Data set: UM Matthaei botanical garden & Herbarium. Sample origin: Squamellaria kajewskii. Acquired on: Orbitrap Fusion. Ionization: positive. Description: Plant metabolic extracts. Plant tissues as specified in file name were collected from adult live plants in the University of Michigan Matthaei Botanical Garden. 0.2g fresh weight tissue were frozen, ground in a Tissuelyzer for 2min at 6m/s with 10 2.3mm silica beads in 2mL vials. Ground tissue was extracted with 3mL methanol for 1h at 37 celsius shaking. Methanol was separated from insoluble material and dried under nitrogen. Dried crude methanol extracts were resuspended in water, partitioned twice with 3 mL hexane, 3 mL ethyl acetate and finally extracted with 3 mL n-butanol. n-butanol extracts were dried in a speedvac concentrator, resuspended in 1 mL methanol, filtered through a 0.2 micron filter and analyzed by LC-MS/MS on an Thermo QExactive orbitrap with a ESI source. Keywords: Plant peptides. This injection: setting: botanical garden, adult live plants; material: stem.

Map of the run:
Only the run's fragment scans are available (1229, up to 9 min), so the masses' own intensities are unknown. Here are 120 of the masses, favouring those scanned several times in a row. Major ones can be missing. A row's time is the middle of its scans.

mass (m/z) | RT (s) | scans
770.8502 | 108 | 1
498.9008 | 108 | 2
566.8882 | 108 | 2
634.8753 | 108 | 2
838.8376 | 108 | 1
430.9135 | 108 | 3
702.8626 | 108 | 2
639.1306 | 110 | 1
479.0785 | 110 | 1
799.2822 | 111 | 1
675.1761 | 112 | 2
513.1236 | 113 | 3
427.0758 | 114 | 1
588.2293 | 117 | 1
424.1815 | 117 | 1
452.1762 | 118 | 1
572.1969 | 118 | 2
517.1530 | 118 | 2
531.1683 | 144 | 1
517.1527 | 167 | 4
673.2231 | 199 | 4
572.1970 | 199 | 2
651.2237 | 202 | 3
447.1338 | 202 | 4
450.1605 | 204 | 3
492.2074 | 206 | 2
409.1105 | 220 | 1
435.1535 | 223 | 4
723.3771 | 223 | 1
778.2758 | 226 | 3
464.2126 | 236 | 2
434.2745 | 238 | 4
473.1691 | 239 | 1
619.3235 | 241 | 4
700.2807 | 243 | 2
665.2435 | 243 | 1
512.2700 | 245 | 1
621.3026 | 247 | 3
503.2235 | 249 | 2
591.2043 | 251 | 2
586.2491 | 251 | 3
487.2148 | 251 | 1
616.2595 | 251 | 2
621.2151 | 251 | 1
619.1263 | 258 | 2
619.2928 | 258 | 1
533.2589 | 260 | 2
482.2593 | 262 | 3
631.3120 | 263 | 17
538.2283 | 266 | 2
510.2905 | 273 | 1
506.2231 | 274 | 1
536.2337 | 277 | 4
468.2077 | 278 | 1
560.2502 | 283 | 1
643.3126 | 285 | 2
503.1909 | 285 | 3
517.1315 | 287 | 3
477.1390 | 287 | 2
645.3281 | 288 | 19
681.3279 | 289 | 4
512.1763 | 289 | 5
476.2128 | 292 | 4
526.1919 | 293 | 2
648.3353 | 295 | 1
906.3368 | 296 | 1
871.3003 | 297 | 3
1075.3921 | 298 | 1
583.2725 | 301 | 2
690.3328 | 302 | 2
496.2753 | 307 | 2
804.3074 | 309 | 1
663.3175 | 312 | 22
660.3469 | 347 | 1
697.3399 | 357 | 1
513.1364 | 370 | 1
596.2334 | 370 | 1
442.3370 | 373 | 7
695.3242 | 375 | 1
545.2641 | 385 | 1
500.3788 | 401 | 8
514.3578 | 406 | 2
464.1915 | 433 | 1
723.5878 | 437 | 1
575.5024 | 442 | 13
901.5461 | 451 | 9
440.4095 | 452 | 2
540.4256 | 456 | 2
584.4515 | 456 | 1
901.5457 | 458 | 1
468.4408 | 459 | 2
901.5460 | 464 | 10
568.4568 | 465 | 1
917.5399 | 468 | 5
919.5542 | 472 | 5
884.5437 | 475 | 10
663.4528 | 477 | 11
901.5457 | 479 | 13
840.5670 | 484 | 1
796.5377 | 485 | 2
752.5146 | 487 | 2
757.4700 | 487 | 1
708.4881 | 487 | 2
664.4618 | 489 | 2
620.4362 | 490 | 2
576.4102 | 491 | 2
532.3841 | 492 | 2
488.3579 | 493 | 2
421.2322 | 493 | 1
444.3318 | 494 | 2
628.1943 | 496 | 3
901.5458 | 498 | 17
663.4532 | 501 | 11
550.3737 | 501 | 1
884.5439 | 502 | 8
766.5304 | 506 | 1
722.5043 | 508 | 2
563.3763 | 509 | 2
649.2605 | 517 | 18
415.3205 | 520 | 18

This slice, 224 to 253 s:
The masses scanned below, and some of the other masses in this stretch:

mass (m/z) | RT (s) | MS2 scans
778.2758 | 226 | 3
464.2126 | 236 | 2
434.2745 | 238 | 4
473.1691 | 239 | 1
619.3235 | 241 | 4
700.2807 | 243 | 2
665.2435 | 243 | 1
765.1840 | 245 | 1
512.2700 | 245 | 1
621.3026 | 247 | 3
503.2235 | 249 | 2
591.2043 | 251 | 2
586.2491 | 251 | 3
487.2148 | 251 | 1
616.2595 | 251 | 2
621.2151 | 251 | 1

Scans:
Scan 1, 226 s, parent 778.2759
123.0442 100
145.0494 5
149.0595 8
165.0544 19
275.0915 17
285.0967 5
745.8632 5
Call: C33H48NO20+; most likely C33H44O20 as [M+NH4]+. No structure assigned.
Peak assignments:
- 285.0967 C13H17O7+
- 275.0915 C15H15O5+
- 165.0544 C9H9O3+
- 149.0595 C9H9O2+
- 145.0494 C6H9O4+
- 123.0442 C7H7O2+

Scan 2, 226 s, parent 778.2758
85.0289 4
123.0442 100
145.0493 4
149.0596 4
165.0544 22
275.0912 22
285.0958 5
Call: C33H48NO20+; most likely C33H44O20 as [M+NH4]+. No structure assigned.
Peak assignments:
- 285.0958 C13H17O7+
- 275.0912 C15H15O5+
- 165.0544 C9H9O3+
- 149.0596 C9H9O2+
- 145.0493 C6H9O4+
- 123.0442 C7H7O2+
- 85.0289 C4H5O2+

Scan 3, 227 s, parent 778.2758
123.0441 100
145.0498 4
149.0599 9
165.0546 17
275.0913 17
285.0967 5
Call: C33H48NO20+; most likely C33H44O20 as [M+NH4]+. No structure assigned. Class: Flavonoids.
Peak assignments:
- 285.0967 C13H17O7+
- 275.0913 C15H15O5+
- 165.0546 C9H9O3+
- 149.0599 C9H9O2+
- 145.0498 C6H9O4+
- 123.0441 C7H7O2+

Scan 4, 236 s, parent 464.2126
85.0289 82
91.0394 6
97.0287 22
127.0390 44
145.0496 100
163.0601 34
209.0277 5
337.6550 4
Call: C20H34NO11+; most likely C20H30O11 as [M+NH4]+. No structure assigned.
Peak assignments:
- 163.0601 C6H11O5+
- 145.0496 C6H9O4+
- 127.0390 C6H7O3+
- 97.0287 C5H5O2+
- 91.0394 C3H7O3+
- 85.0289 C4H5O2+
Possible structures for C20H30O11 [M+NH4]+ (probability):
- OCC1OC(OCC2OC(OCCc3ccccc3)C(O)C(O)C2O)C(O)C(O)C1O (0.13)
- Phenethyl sophoroside, OCC1OC(OC2C(OCCc3ccccc3)OC(CO)C(O)C2O)C(O)C(O)C1O (0.07)
- not listed (0.80)

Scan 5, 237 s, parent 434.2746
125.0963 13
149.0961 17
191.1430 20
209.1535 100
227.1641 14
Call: C21H40NO8+; most likely C21H36O8 as [M+NH4]+. No structure assigned.
Peak assignments:
- 227.1641 C13H23O3+
- 209.1535 C13H21O2+
- 191.1430 C13H19O+
- 149.0961 C10H13O+
- 125.0963 C8H13O+

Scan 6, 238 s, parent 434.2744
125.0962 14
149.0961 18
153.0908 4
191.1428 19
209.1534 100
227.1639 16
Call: C21H40NO8+; most likely C21H36O8 as [M+NH4]+. No structure assigned.
Peak assignments:
- 227.1639 C13H23O3+
- 209.1534 C13H21O2+
- 191.1428 C13H19O+
- 153.0908 C9H13O2+
- 149.0961 C10H13O+
- 125.0962 C8H13O+

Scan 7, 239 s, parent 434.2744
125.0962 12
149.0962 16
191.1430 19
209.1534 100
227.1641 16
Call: C21H40NO8+; most likely C21H36O8 as [M+NH4]+. No structure assigned.
Peak assignments:
- 227.1641 C13H23O3+
- 209.1534 C13H21O2+
- 191.1430 C13H19O+
- 149.0962 C10H13O+
- 125.0962 C8H13O+

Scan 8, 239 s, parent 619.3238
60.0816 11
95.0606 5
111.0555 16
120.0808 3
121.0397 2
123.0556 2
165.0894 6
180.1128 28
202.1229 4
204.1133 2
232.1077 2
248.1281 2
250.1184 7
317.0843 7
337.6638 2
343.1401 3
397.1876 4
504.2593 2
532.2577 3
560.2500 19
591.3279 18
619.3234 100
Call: Mass differences fit CO to 591.3279, C3H9N to 560.2500. Fragments with one fitting formula: 123.0556 C6H7N2O+, 120.0808 C8H10N+, 111.0555 C5H7N2O+, 95.0606 C5H7N2+, 60.0816 C3H10N+. No formula scored well. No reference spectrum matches.

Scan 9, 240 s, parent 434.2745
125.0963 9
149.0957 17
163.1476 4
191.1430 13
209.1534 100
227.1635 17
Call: C21H40NO8+; most likely C21H36O8 as [M+NH4]+. No structure assigned.
Peak assignments:
- 227.1635 C13H23O3+
- 209.1534 C13H21O2+
- 191.1430 C13H19O+
- 163.1476 C12H19+
- 149.0957 C10H13O+
- 125.0963 C8H13O+

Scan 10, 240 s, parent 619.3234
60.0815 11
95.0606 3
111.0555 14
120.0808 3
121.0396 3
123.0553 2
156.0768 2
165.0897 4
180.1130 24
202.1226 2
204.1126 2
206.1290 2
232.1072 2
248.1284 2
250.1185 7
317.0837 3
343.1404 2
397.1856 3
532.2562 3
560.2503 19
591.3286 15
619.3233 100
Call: Mass differences fit CO to 591.3286, C3H9N to 560.2503. Fragments with one fitting formula: 156.0768 C6H10N3O2+, 120.0808 C8H10N+, 111.0555 C5H7N2O+, 95.0606 C5H7N2+, 60.0815 C3H10N+. No formula scored well. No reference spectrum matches.

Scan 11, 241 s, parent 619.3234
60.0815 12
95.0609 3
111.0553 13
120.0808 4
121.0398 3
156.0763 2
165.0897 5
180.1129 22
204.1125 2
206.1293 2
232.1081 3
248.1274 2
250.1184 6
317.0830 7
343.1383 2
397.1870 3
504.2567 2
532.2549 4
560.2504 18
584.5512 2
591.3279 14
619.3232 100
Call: Mass differences fit CO to 591.3279, C3H9N to 560.2504. Fragments with one fitting formula: 156.0763 C6H10N3O2+, 120.0808 C8H10N+, 111.0553 C5H7N2O+, 95.0609 C5H7N2+, 60.0815 C3H10N+. Possible markers: 120.0808 (phenylalanine immonium). No formula scored well. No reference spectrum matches.

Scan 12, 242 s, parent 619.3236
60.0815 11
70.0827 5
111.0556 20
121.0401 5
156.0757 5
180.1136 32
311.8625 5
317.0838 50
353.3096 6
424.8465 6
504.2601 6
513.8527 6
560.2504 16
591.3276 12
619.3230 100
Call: Mass differences fit CO to 591.3276, C3H9N to 560.2504. Fragments with one fitting formula: 111.0556 C5H7N2O+, 60.0815 C3H10N+. No formula scored well. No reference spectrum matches.

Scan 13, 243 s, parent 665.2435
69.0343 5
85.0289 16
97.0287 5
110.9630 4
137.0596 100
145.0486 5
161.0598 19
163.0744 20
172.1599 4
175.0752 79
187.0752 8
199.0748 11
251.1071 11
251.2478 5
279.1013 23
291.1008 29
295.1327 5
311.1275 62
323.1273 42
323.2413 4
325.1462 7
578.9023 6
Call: Tentatively COc1cc(C2Oc3c(OC)cc(C=CCOC4OC(CO)C(O)C(O)C4O)cc3C2CO)ccc1OC1OC(CO)C(O)C(O)C1O or a related isomer (C32H42O16, [M+H-H2O]+).
Peak assignments:
- 323.1273 C20H19O4+
- 311.1275 C19H19O4+
- 295.1327 C19H19O3+
- 291.1008 C19H15O3+
- 279.1013 C18H15O3+
- 251.1071 C17H15O2+
- 199.0748 C13H11O2+
- 187.0752 C12H11O2+
- 175.0752 C11H11O2+
- 161.0598 C10H9O2+
- 137.0596 C8H9O2+
- 97.0287 C5H5O2+
- 85.0289 C4H5O2+
- 69.0343 C4H5O+

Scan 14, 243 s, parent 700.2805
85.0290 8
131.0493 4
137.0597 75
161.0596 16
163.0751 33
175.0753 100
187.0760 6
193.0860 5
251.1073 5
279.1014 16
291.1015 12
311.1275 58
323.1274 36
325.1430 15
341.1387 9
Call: Appears at about the same time as scan 13, and the two masses fit one molecule, C32H42O16, as [M+H-H2O]+ there and [M+NH4]+ here. Tentatively COc1cc(C2Oc3c(OC)cc(C=CCOC4OC(CO)C(O)C(O)C4O)cc3C2CO)ccc1OC1OC(CO)C(O)C(O)C1O or a related isomer (C32H42O16, [M+NH4]+). Class: 2-arylbenzofuran flavonoids.
Peak assignments:
- 341.1387 C20H21O5+
- 325.1430 C20H21O4+
- 323.1274 C20H19O4+
- 311.1275 C19H19O4+
- 291.1015 C19H15O3+
- 279.1014 C18H15O3+
- 251.1073 C17H15O2+
- 193.0860 C11H13O3+
- 187.0760 C12H11O2+
- 175.0753 C11H11O2+
- 163.0751 C10H11O2+
- 161.0596 C10H9O2+
- 137.0597 C8H9O2+
- 131.0493 C9H7O+
- 85.0290 C4H5O2+

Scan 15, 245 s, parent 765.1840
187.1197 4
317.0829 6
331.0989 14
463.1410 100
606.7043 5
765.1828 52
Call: quercetin 3-(2G-xylosylrutinoside), CC1OC(OCC2OC(Oc3c(-c4ccc(O)c(O)c4)oc4cc(O)cc(O)c4c3=O)C(OC3OCC(O)C(O)C3O)C(O)C2O)C(O)C(O)C1O or a close isomer (C32H38O20, [M+Na]+).
Peak assignments:
- 765.1828 C32H38NaO20+ (precursor)
- 331.0989 C12H20NaO9+
- 317.0829 C11H18NaO9+
Possible structures for C32H38O20 [M+Na]+ (probability):
- quercetin 3-(2G-xylosylrutinoside), CC1OC(OCC2OC(Oc3c(-c4ccc(O)c(O)c4)oc4cc(O)cc(O)c4c3=O)C(OC3OCC(O)C(O)C3O)C(O)C2O)C(O)C(O)C1O (0.08)
- CC1OC(OCC2OC(Oc3c(-c4ccc(O)c(O)c4)oc4cc(O)cc(O)c4c3=O)C(OC3OCC(O)(CO)C3O)C(O)C2O)C(O)C(O)C1O (0.07)
- Helicianeoide B, CC1OC(Oc2c(-c3ccc(O)c(O)c3)oc3cc(O)cc(O)c3c2=O)C(OC2OC(COC3OCC(O)C(O)C3O)C(O)C(O)C2O)C(O)C1O (0.04)
- CC1OC(OCC2OC(Oc3c(-c4ccc(O)c(O)c4)oc4cc(O)cc(O)c4c3=O)C(O)C(OC3OCC(O)C(O)C3O)C2O)C(O)C(O)C1O (0.03)
- not listed (0.78)

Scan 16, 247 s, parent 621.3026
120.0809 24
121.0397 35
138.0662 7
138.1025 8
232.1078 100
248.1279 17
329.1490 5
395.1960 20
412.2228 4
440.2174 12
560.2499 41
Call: Fragments with one fitting formula: 138.1025 C7H12N3+, 138.0662 C6H8N3O+, 120.0809 C8H10N+. Possible markers: 120.0809 (phenylalanine immonium). No formula scored well. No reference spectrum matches.

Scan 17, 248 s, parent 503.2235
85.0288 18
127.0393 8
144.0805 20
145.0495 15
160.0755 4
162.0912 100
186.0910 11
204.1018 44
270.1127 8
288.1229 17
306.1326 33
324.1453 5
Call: C22H35N2O11+; most likely C22H31NO11 as [M+NH4]+. No structure assigned.
Peak assignments:
- 324.1453 C16H22NO6+ (C6H13NO5 lost)
- 306.1326 C16H20NO5+ (C6H15NO6 lost)
- 270.1127 C16H16NO3+
- 204.1018 C12H14NO2+
- 186.0910 C12H12NO+
- 162.0912 C10H12NO+
- 160.0755 C10H10NO+
- 145.0495 C6H9O4+
- 144.0805 C10H10N+
- 127.0393 C6H7O3+
- 85.0288 C4H5O2+

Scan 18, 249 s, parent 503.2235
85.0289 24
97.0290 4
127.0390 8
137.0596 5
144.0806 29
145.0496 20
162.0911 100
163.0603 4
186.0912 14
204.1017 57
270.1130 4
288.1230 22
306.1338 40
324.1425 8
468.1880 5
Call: C22H35N2O11+; most likely C22H31NO11 as [M+NH4]+. No structure assigned.
Peak assignments:
- 468.1880 C22H30NO10+ (H2O + NH3 lost)
- 306.1338 C16H20NO5+ (C6H15NO6 lost)
- 270.1130 C16H16NO3+
- 204.1017 C12H14NO2+
- 186.0912 C12H12NO+
- 163.0603 C6H11O5+
- 162.0911 C10H12NO+
- 145.0496 C6H9O4+
- 144.0806 C10H10N+
- 137.0596 C8H9O2+
- 127.0390 C6H7O3+
- 97.0290 C5H5O2+
- 85.0289 C4H5O2+

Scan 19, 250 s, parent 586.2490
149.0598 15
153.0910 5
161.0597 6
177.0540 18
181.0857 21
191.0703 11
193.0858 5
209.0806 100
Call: Tentatively Citrusin B, COc1cc(C(O)C(CO)Oc2c(OC)cc(C=CCO)cc2OC)ccc1OC1OC(CO)C(O)C(O)C1O or a related isomer (C27H36O13, [M+NH4]+).
Peak assignments:
- 209.0806 C11H13O4+
- 193.0858 C11H13O3+
- 191.0703 C11H11O3+
- 181.0857 C10H13O3+
- 177.0540 C10H9O3+
- 161.0597 C10H9O2+
- 153.0910 C9H13O2+
- 149.0598 C9H9O2+
Possible structures for C27H36O13 [M+NH4]+ (probability):
- Citrusin B, COc1cc(C(O)C(CO)Oc2c(OC)cc(C=CCO)cc2OC)ccc1OC1OC(CO)C(O)C(O)C1O (0.30)
- Guaiacylglycerol beta-sinapyl ether 7-O-glucoside, COc1cc(C(OC2OC(CO)C(O)C(O)C2O)C(CO)Oc2c(OC)cc(C=CCO)cc2OC)ccc1O (0.11)
- COc1cc(C(O)C(CO)Oc2c(OC)cc(C=CCOC3OC(CO)C(O)C(O)C3O)cc2OC)ccc1O (0.03)
- not listed (0.56)

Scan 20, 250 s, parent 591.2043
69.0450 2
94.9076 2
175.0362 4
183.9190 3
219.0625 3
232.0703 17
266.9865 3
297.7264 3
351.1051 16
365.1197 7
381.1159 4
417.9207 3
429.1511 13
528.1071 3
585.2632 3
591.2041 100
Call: Appears at about the same time as scan 19, and together they fit one molecule, C27H36O13, as [M+NH4]+ there and [M+Na]+ here. Tentatively Citrusin B, COc1cc(C(O)C(CO)Oc2c(OC)cc(C=CCO)cc2OC)ccc1OC1OC(CO)C(O)C(O)C1O or a related isomer (C27H36O13, [M+Na]+).
Peak assignments:
- 591.2041 C27H36NaO13+ (precursor)
- 429.1511 C21H26NaO8+ (C6H10O5 lost)
- 381.1159 C16H22NaO9+
- 365.1197 C16H22NaO8+
- 351.1051 C15H20NaO8+
- 232.0703 C11H13NaO4+•
- 219.0625 C10H12NaO4+
- 175.0362 C8H8NaO3+

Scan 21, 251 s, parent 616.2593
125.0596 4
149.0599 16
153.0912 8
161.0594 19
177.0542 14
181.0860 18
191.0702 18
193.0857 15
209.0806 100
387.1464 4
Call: Tentatively COc1cc(C=CCO)cc(OC)c1OC(CO)C(O)c1cc(OC)c(OC2OC(CO)C(O)C(O)C2O)c(OC)c1 or a related isomer (C28H38O14, [M+NH4]+).
Peak assignments:
- 209.0806 C11H13O4+
- 193.0857 C11H13O3+
- 191.0702 C11H11O3+
- 181.0860 C10H13O3+
- 177.0542 C10H9O3+
- 161.0594 C10H9O2+
- 153.0912 C9H13O2+
- 149.0599 C9H9O2+
- 125.0596 C7H9O2+
Possible structures for C28H38O14 [M+NH4]+ (probability):
- COc1cc(C=CCO)cc(OC)c1OC(CO)C(O)c1cc(OC)c(OC2OC(CO)C(O)C(O)C2O)c(OC)c1 (0.11)
- COc1cc(C(O)C(COC2OC(CO)C(O)C(O)C2O)Oc2c(OC)cc(C=CCO)cc2OC)cc(OC)c1O (0.09)
- COc1cc(C(O)C(CO)Oc2c(OC)cc(C=CCOC3OC(CO)C(O)C(O)C3O)cc2OC)cc(OC)c1O (0.04)
- COc1cc(C(O)C(COC2C(O)OC(CO)C(O)C2O)Oc2c(OC)cc(C=CCO)cc2OC)cc(OC)c1O (0.03)
- not listed (0.73)

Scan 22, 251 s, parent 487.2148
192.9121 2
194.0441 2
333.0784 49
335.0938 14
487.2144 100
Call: C21H36NaO11+; most likely C21H36O11 as [M+Na]+. No structure assigned.
Peak assignments:
- 487.2144 C21H36NaO11+ (precursor)
- 335.0938 C11H20NaO10+ (C10H16O lost)
- 333.0784 C11H18NaO10+ (C10H18O lost)
Possible structures for C21H36O11 [M+Na]+ (probability):
- C=CC(C)(CCC=C(C)CO)OC1OC(COC2OCC(O)C(O)C2O)C(O)C(O)C1O (0.37)
- C=CC(C)(CCC=C(C)CO)OC1OC(COC2OCC(O)(CO)C2O)C(O)C(O)C1O (0.10)
- not listed (0.53)

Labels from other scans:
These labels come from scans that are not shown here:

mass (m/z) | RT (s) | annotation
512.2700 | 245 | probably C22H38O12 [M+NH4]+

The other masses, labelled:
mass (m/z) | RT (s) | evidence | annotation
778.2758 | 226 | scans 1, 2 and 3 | probably C33H44O20 [M+NH4]+
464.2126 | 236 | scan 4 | probably C20H30O11 [M+NH4]+
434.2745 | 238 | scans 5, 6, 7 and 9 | probably C21H36O8 [M+NH4]+
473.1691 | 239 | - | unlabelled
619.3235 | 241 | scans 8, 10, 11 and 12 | unlabelled
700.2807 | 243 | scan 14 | tentatively COc1cc(C2Oc3c(OC)cc(C=CCOC4OC(CO)C(O)C(O)C4O)cc3C2CO)ccc1OC1OC(CO)C(O)C(O)C1O or an isomer, C32H42O16 [M+NH4]+
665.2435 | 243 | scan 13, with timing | probably [M+H-H2O]+ of the molecule that gives 700.2807 (C32H42O16)
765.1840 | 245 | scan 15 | quercetin 3-(2G-xylosylrutinoside) or an isomer, C32H38O20 [M+Na]+
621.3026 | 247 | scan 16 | unlabelled
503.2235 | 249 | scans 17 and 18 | probably C22H31NO11 [M+NH4]+
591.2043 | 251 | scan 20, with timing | probably [M+Na]+ of the molecule that gives 586.2491 (tentatively Citrusin B or an isomer)
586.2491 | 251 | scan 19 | tentatively Citrusin B or an isomer, C27H36O13 [M+NH4]+
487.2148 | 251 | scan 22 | probably C21H36O11 [M+Na]+
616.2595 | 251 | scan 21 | tentatively COc1cc(C=CCO)cc(OC)c1OC(CO)C(O)c1cc(OC)c(OC2OC(CO)C(O)C(O)C2O)c(OC)c1 or an isomer, C28H38O14 [M+NH4]+
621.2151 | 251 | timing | probably [M+Na]+ of the molecule that gives 616.2595 (C28H38O14)

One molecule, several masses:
- At 243 s, 2 masses probably come from one molecule, tentatively COc1cc(C2Oc3c(OC)cc(C=CCOC4OC(CO)C(O)C(O)C4O)cc3C2CO)ccc1OC1OC(CO)C(O)C(O)C1O or an isomer (C32H42O16): 700.2807 [M+NH4]+ and 665.2435 [M+H-H2O]+.
- At 251 s, 2 masses probably come from one molecule, tentatively Citrusin B or an isomer (C27H36O13): 586.2491 [M+NH4]+ and 591.2043 [M+Na]+.
- At 251 s, 2 masses probably come from one molecule, tentatively COc1cc(C=CCO)cc(OC)c1OC(CO)C(O)c1cc(OC)c(OC2OC(CO)C(O)C(O)C2O)c(OC)c1 or an isomer (C28H38O14): 616.2595 [M+NH4]+ and 621.2151 [M+Na]+.